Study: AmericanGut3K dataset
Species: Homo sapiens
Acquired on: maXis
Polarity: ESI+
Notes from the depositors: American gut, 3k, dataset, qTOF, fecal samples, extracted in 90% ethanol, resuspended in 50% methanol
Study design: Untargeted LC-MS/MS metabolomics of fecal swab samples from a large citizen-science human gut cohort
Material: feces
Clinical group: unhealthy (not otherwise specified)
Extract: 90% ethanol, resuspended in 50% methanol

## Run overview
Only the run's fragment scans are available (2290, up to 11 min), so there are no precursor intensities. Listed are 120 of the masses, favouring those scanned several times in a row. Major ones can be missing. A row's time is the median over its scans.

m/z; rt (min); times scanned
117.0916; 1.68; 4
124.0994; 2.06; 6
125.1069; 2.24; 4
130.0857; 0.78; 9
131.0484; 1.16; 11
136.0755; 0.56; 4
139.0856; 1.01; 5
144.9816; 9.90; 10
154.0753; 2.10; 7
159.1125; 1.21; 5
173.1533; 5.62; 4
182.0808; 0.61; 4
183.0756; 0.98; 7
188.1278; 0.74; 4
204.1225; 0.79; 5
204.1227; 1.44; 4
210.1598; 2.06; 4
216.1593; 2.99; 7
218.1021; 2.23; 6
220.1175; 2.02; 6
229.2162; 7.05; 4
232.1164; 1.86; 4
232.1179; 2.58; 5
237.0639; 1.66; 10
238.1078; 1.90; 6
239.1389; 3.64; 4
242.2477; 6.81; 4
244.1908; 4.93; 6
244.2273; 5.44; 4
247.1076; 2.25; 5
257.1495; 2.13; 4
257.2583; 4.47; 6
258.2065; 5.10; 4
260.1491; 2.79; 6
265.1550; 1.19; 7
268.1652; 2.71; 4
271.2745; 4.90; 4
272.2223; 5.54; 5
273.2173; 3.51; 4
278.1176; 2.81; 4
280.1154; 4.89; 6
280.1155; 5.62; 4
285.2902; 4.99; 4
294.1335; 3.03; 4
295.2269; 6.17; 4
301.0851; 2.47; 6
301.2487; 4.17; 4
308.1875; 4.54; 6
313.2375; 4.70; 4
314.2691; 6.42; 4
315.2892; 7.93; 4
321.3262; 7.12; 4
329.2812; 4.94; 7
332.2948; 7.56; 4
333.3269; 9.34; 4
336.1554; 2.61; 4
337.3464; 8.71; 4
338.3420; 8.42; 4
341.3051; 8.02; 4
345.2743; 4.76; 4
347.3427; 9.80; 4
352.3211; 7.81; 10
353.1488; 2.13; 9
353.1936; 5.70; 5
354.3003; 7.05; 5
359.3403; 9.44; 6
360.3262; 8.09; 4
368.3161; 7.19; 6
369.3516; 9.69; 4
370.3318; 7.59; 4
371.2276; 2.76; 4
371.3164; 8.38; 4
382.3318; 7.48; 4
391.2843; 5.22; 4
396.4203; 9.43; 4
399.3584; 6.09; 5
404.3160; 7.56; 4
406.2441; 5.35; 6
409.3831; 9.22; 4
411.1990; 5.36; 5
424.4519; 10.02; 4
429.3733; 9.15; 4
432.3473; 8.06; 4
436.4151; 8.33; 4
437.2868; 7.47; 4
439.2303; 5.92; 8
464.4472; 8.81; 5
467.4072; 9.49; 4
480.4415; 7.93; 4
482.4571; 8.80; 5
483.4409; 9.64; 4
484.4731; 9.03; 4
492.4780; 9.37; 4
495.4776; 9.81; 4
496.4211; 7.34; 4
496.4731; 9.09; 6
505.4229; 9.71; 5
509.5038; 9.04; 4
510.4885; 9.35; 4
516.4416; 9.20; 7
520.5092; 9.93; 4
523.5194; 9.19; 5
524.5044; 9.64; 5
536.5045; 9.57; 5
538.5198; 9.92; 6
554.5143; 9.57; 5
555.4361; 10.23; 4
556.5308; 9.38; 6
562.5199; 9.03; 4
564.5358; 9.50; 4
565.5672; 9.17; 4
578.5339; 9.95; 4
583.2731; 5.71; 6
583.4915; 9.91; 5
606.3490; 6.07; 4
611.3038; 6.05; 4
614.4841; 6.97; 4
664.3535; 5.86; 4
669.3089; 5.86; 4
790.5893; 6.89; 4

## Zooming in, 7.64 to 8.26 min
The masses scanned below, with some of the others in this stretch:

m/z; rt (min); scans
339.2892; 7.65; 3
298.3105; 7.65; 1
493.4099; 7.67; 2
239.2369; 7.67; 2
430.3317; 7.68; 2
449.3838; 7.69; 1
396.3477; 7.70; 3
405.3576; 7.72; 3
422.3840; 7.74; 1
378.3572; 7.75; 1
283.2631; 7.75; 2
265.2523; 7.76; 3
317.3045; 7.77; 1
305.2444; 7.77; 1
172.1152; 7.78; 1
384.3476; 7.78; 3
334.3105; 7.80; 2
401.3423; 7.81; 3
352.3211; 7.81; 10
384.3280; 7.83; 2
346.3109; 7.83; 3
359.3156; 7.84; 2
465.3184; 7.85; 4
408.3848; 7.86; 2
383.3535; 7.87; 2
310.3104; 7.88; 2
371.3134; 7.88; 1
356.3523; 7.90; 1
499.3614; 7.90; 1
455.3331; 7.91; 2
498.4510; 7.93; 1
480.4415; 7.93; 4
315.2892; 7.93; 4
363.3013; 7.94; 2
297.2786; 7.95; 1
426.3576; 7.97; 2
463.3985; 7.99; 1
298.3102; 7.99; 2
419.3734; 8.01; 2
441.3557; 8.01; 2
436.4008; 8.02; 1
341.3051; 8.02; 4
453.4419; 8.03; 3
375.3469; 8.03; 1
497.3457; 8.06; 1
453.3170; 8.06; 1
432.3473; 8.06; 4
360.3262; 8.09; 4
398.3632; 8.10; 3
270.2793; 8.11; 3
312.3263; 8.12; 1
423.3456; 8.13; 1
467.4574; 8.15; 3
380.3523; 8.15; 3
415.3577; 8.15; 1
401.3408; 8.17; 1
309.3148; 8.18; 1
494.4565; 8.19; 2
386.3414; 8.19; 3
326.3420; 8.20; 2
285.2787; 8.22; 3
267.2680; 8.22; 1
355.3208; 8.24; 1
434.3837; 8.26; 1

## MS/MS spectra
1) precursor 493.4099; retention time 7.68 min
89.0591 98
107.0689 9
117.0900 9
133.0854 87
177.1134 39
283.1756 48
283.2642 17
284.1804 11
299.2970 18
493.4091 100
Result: C27H57O7+; most likely C27H56O7 as [M+H]+. No structure assigned. Likely class: Organooxygen compounds.
Assigned peaks: 117.0900 C6H13O2+ | 493.4091 C27H57O7+ precursor
Candidates for C27H56O7 [M+H]+, with the chance of each: CCCCCCCCCCCCCCCOCCOCCOCCOCCOCCOCCO (45%) | CC(C)CCCC(C)CCCC(C)CCOCCOCCOCCOCCOCCOCCO (4%) | none of these (51%)

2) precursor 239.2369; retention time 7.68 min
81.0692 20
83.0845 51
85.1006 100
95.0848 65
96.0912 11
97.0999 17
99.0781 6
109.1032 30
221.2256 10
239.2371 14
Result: Ion formula C16H31O+; adduct and structure open.
Assigned peaks: 81.0692 C6H9+ | 83.0845 C6H11+ | 85.1006 C6H13+ | 95.0848 C7H11+ | 97.0999 C7H13+ | 221.2256 C16H29+ (loss of H2O) | 239.2371 C16H31O+ precursor

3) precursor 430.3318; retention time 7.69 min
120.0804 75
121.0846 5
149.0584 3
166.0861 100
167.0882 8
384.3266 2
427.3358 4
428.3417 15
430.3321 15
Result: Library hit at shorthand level: FA 18:1 amide of phenylalanine | C27H43NO3 | [M+H]+.
Assigned peaks: 120.0804 C8H10N+ | 149.0584 C9H9O2+ | 166.0861 C9H12NO2+ | 430.3321 C27H44NO3+ precursor

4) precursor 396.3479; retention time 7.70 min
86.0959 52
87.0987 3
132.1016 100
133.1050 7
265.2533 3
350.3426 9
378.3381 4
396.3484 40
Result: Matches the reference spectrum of FA 18:1 amide of leucine: C24H45NO3, ion [M+H]+.
Assigned peaks: 86.0959 C5H12N+ | 132.1016 C6H14NO2+ | 396.3484 C24H46NO3+ precursor

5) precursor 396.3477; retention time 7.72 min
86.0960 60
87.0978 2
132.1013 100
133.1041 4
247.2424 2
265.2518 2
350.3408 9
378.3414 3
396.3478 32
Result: [M+H]+ of FA 18:1 amide of leucine, C24H45NO3; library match, given at the level the spectrum supports.
Assigned peaks: 86.0960 C5H12N+ | 132.1013 C6H14NO2+ | 265.2518 C18H33O+ | 350.3408 C23H44NO+ (loss of CH2O2) | 396.3478 C24H46NO3+ precursor

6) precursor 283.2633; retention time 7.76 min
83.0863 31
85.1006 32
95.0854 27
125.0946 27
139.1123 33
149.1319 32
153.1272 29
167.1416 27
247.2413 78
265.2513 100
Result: Ion formula C18H35O2+; adduct and structure open.
Assigned peaks: 85.1006 C6H13+ | 95.0854 C7H11+ | 149.1319 C11H17+ | 153.1272 C10H17O+ | 167.1416 C11H19O+ | 247.2413 C18H31+ (loss of 2 H2O) | 265.2513 C18H33O+ (loss of H2O)

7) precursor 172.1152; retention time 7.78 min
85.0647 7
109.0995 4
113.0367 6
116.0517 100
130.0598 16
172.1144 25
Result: C9H18NS+; most likely C9H17NS as [M+H]+. No structure assigned.
Assigned peaks: 116.0517 C5H10NS+ (loss of C4H8) | 172.1144 C9H18NS+ precursor
Candidates for C9H17NS [M+H]+, with the chance of each: CC1=NC(CC(C)C)SC1C (37%) | CCC(C)C1N=C(C)C(C)S1 (4%) | none of these (59%)

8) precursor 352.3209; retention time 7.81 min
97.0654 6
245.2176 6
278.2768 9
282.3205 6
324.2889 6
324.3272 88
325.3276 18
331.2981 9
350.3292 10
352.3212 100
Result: Tentative composition C22H42NO2+.

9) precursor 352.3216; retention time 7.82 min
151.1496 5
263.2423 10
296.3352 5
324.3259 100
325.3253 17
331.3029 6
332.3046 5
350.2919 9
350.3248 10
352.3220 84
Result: Neutral losses: CO to 324.3259. Tentative formulas, best first: C22H42NO2+, score 0.35. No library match.

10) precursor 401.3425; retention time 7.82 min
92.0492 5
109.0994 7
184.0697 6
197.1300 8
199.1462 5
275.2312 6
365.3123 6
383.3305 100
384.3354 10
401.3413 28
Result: C27H45O2+; most likely C27H44O2 as [M+H]+. No structure assigned.
Assigned peaks: 383.3305 C27H43O+ (loss of H2O) | 401.3413 C27H45O2+ precursor
Candidates for C27H44O2 [M+H]+, with the chance of each: alfacalcidol, C=C1C(=CC=C2CCCC3(C)C2CCC3C(C)CCCC(C)C)CC(O)CC1O (25%) | cholesta-5,7-dien-3beta,25-diol, CC(CCCC(C)(C)O)C1CCC2C3=CC=C4CC(O)CCC4(C)C3CCC21C (10%) | cholesta-5,7-dien-3beta,24S-diol, CC(C)C(O)CCC(C)C1CCC2C3=CC=C4CC(O)CCC4(C)C3CCC21C (4%) | none of these (61%)

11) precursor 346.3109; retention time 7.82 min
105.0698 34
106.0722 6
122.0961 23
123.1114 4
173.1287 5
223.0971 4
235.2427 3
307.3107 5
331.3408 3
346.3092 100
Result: [M+H]+ of C23H39NO; a weak lead is N-(2-phenylethyl)pentadecanamide, CCCCCCCCCCCCCCC(=O)NCCc1ccccc1 or something close to it.
Assigned peaks: 105.0698 C8H9+ | 122.0961 C8H12N+ | 346.3092 C23H40NO+ precursor
Candidates for C23H39NO [M+H]+, with the chance of each: N-(2-phenylethyl)pentadecanamide, CCCCCCCCCCCCCCC(=O)NCCc1ccccc1 (6%) | none of these (94%)

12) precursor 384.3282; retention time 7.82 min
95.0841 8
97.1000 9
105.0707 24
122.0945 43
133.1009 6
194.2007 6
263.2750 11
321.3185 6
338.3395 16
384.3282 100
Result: Low-mass fragments fit 133.1009 C10H13+. No confident formula. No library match.

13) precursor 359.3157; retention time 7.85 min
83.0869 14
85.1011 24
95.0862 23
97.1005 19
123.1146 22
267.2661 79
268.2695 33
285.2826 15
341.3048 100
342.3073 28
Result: Ion formula C21H43O4+; adduct and structure open. This scan alone may not settle the call.

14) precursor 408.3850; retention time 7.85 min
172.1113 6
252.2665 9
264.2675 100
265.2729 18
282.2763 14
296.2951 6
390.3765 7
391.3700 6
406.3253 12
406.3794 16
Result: Low-mass fragments fit 172.1113 C12H14N+. Tentative formulas, best first: C26H50NO2+, score 0.22. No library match.

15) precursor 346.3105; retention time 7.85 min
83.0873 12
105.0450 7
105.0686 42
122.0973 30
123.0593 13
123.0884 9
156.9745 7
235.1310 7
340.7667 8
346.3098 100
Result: Tentative composition C23H40NO+.

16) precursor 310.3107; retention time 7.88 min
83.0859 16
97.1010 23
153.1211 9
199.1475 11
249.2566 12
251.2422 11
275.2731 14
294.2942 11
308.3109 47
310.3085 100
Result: Tentative composition C20H40NO+.

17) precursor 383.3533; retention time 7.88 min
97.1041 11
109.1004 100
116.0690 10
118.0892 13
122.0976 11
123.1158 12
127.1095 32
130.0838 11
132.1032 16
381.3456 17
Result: Tentative composition C24H47O3+.

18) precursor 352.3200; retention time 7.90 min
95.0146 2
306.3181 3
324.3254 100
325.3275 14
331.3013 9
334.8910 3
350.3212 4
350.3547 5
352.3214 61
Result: Tentative composition C22H42NO2+.
Assigned peaks: 324.3254 C21H42NO+ (loss of CO) | 352.3214 C22H42NO2+ precursor

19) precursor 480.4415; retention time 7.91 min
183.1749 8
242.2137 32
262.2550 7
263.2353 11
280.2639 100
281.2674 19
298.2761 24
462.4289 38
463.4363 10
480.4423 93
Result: Tentative composition C30H58NO3+. This ion alone may not settle the call.

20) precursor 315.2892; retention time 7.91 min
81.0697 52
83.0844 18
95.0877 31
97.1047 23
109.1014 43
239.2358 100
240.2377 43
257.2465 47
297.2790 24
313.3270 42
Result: C19H39O3+; most likely C19H38O3 as [M+H]+. No structure assigned.
Assigned peaks: 81.0697 C6H9+ | 83.0844 C6H11+ | 109.1014 C8H13+ | 239.2358 C16H31O+ (loss of C3H8O2) | 257.2465 C16H33O2+ (loss of C3H6O) | 297.2790 C19H37O2+ (loss of H2O)
Candidates for C19H38O3 [M+H]+, with the chance of each: 2-hydroxypropyl hexadecanoate, CCCCCCCCCCCCCCCC(=O)OCC(C)O (10%) | none of these (90%)

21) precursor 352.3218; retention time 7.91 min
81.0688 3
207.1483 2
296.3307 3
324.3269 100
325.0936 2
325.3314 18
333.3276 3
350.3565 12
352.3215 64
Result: Tentative composition C22H42NO2+. This scan alone may not settle the call.

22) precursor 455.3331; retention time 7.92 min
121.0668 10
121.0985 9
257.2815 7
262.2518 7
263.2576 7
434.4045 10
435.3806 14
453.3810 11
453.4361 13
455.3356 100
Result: No confident formula. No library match.

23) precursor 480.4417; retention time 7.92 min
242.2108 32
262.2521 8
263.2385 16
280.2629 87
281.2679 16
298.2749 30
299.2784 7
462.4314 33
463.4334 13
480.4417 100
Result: Tentative composition C30H58NO3+. This ion alone may not settle the call.
Assigned peaks: 242.2108 C14H28NO2+ | 262.2521 C18H32N+ | 280.2629 C18H34NO+ | 480.4417 C30H58NO3+ precursor

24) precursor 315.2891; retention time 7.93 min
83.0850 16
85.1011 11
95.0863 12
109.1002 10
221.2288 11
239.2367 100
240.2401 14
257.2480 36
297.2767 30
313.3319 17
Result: C19H39O3+; most likely C19H38O3 as [M+H]+. No structure assigned.
Assigned peaks: 83.0850 C6H11+ | 85.1011 C6H13+ | 109.1002 C8H13+ | 239.2367 C16H31O+ (loss of C3H8O2) | 297.2767 C19H37O2+ (loss of H2O)

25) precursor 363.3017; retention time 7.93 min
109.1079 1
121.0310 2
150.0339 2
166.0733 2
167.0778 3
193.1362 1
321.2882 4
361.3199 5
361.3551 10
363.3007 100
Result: No confident formula. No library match.

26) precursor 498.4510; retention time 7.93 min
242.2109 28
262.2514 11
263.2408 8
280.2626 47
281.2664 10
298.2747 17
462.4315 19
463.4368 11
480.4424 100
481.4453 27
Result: Ion formula C30H60NO4+; adduct and structure open.

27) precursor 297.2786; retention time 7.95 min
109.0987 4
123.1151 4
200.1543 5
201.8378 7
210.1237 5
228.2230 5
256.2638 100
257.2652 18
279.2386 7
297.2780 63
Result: Ion formula C19H37O2+; adduct and structure open. This ion alone may not settle the call. Some main peaks are unassigned, so the spectrum may be mixed.

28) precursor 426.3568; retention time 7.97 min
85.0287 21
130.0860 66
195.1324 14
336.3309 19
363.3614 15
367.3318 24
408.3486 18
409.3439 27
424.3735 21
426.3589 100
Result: Low-mass fragments fit 130.0860 C6H12NO2+, 85.0287 C4H5O2+. No confident formula. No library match.

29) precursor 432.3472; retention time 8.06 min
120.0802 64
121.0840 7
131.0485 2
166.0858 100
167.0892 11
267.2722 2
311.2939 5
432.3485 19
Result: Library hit: CCCCCCCCCCCCCCCCCC(=O)NC(Cc1ccccc1)C(=O)O; C27H45NO3; [M+H]+. Chain, branch and double-bond positions are not determined.
Assigned peaks: 120.0802 C8H10N+ | 131.0485 C9H7O+ | 166.0858 C9H12NO2+ | 432.3485 C27H46NO3+ precursor

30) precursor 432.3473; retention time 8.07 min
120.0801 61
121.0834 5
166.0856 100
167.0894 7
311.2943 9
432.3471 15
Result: C27H45NO3, [M+H]+, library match (level 2). SMILES CCCCCCCCCCCCCCCCCC(=O)NC(Cc1ccccc1)C(=O)O Chain, branch and double-bond positions are not determined.
Assigned peaks: 120.0801 C8H10N+ | 166.0856 C9H12NO2+ | 432.3471 C27H46NO3+ precursor

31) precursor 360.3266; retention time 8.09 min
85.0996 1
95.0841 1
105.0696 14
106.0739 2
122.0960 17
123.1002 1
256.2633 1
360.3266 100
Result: C24H42NO+; most likely C24H41NO as [M+H]+. No structure assigned. Likely class: Fatty Acyls.
Assigned peaks: 105.0696 C8H9+ | 122.0960 C8H12N+ | 256.2633 C16H34NO+ | 360.3266 C24H42NO+ precursor

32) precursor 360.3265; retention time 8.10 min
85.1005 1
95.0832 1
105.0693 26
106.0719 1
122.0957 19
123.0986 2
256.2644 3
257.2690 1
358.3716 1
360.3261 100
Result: C24H42NO+; most likely C24H41NO as [M+H]+. No structure assigned. Likely class: Fatty Acyls.
Assigned peaks: 85.1005 C6H13+ | 105.0693 C8H9+ | 122.0957 C8H12N+ | 360.3261 C24H42NO+ precursor

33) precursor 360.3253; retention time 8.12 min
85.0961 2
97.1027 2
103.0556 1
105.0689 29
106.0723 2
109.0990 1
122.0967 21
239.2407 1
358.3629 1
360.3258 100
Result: C24H42NO+; most likely C24H41NO as [M+H]+. No structure assigned. Likely class: Fatty Acyls. This scan alone may not settle the call.
Assigned peaks: 105.0689 C8H9+ | 122.0967 C8H12N+ | 360.3258 C24H42NO+ precursor

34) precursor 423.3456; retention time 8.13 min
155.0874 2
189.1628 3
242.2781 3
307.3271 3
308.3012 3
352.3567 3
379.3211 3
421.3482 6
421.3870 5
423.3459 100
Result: No confident formula. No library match.

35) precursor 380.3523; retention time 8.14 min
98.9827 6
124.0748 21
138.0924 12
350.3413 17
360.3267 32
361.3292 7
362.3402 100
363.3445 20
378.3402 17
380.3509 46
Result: Ion formula C24H46NO2+; adduct and structure open.
Assigned peaks: 124.0748 C7H10NO+ | 350.3413 C23H44NO+ (loss of CH2O) | 362.3402 C24H44NO+ (loss of H2O) | 380.3509 C24H46NO2+ precursor

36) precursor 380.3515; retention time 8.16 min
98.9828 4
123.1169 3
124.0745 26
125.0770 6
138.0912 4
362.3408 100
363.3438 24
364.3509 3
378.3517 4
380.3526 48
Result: Tentative composition C24H46NO2+.
Assigned peaks: 124.0745 C7H10NO+ | 362.3408 C24H44NO+ (loss of H2O) | 380.3526 C24H46NO2+ precursor

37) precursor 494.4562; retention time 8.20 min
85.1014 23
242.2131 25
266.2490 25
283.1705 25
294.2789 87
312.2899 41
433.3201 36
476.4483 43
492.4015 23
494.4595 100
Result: Ion formula C31H60NO3+; adduct and structure open.

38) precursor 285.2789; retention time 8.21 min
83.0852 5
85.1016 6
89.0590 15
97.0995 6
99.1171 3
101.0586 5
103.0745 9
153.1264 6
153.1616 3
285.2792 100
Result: Ion formula C18H37O2+; adduct and structure open.
Assigned peaks: 83.0852 C6H11+ | 85.1016 C6H13+ | 99.1171 C7H15+ | 101.0586 C5H9O2+ | 103.0745 C5H11O2+ | 153.1264 C10H17O+ | 285.2792 C18H37O2+ precursor

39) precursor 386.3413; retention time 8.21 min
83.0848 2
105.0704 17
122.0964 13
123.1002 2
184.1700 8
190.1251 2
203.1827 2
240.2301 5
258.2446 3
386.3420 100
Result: C26H44NO+; most likely C26H43NO as [M+H]+. No structure assigned.
Assigned peaks: 83.0848 C6H11+ | 105.0704 C8H9+ | 122.0964 C8H12N+ | 386.3420 C26H44NO+ precursor

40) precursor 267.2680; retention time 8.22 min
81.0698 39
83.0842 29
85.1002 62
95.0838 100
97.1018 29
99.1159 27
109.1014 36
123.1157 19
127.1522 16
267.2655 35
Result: Ion formula C18H35O+; adduct and structure open. This ion alone may not settle the call.

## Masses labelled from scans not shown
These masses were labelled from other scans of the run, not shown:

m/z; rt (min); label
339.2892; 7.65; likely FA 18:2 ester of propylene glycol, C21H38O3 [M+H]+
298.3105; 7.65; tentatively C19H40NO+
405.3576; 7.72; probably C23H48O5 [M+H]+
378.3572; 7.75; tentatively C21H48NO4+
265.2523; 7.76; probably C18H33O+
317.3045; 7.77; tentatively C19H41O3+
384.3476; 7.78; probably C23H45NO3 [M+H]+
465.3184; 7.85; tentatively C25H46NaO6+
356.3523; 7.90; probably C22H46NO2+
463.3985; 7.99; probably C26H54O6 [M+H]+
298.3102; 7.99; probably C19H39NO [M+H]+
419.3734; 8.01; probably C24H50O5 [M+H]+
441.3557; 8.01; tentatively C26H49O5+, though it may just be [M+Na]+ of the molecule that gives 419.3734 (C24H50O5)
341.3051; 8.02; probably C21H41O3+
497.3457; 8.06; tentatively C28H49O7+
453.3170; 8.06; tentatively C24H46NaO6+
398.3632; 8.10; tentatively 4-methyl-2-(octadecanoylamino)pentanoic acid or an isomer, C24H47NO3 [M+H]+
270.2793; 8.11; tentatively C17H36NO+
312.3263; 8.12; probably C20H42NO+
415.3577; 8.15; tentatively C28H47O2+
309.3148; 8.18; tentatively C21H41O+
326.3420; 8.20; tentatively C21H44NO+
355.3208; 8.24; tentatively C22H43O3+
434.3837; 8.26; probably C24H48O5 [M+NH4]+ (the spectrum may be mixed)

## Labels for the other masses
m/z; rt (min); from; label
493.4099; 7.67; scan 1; probably C27H56O7 [M+H]+
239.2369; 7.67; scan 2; C16H31O+
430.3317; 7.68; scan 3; putatively FA 18:1 amide of phenylalanine, C27H43NO3 [M+H]+
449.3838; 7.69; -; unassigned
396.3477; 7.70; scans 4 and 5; putatively FA 18:1 amide of leucine, C24H45NO3 [M+H]+
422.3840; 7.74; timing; probably [M+NH4]+ of the molecule that gives 405.3576 (C23H48O5)
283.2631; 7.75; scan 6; C18H35O2+
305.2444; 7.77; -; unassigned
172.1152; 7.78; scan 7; probably C9H17NS [M+H]+
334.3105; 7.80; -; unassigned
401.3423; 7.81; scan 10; probably C27H44O2 [M+H]+
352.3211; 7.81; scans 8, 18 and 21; tentatively C22H42NO2+
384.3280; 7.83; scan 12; unassigned
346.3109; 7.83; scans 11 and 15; tentatively N-(2-phenylethyl)pentadecanamide or an isomer, C23H39NO [M+H]+
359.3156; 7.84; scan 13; probably C21H43O4+
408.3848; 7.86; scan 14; unassigned
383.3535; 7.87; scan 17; tentatively C24H47O3+
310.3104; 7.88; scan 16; tentatively C20H40NO+
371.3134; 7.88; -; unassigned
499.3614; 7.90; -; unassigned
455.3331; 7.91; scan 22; unassigned
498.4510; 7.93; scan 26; probably C30H60NO4+
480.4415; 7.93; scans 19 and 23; tentatively C30H58NO3+
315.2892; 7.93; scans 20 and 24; probably C19H38O3 [M+H]+
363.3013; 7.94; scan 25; unassigned
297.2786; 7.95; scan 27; probably C19H37O2+ (the spectrum may be mixed)
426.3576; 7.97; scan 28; unassigned
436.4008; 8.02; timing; probably [M+NH4]+ of the molecule that gives 419.3734 (C24H50O5)
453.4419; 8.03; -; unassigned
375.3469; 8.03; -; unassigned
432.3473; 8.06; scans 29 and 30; putatively CCCCCCCCCCCCCCCCCC(=O)NC(Cc1ccccc1)C(=O)O or an isomer, C27H45NO3 [M+H]+
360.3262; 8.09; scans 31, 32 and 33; probably C24H41NO [M+H]+
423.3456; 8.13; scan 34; unassigned
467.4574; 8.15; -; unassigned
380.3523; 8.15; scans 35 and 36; C24H46NO2+
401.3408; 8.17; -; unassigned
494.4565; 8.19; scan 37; probably C31H60NO3+
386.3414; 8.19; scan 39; probably C26H43NO [M+H]+
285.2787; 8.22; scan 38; C18H37O2+
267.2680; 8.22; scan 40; probably C18H35O+

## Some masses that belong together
- At 7.72 min, 2 masses probably come from one molecule, C23H48O5: 405.3576 [M+H]+ and 422.3840 [M+NH4]+.
- At 8.01 min, 2 masses probably come from one molecule, C24H50O5: 419.3734 [M+H]+ and 436.4008 [M+NH4]+.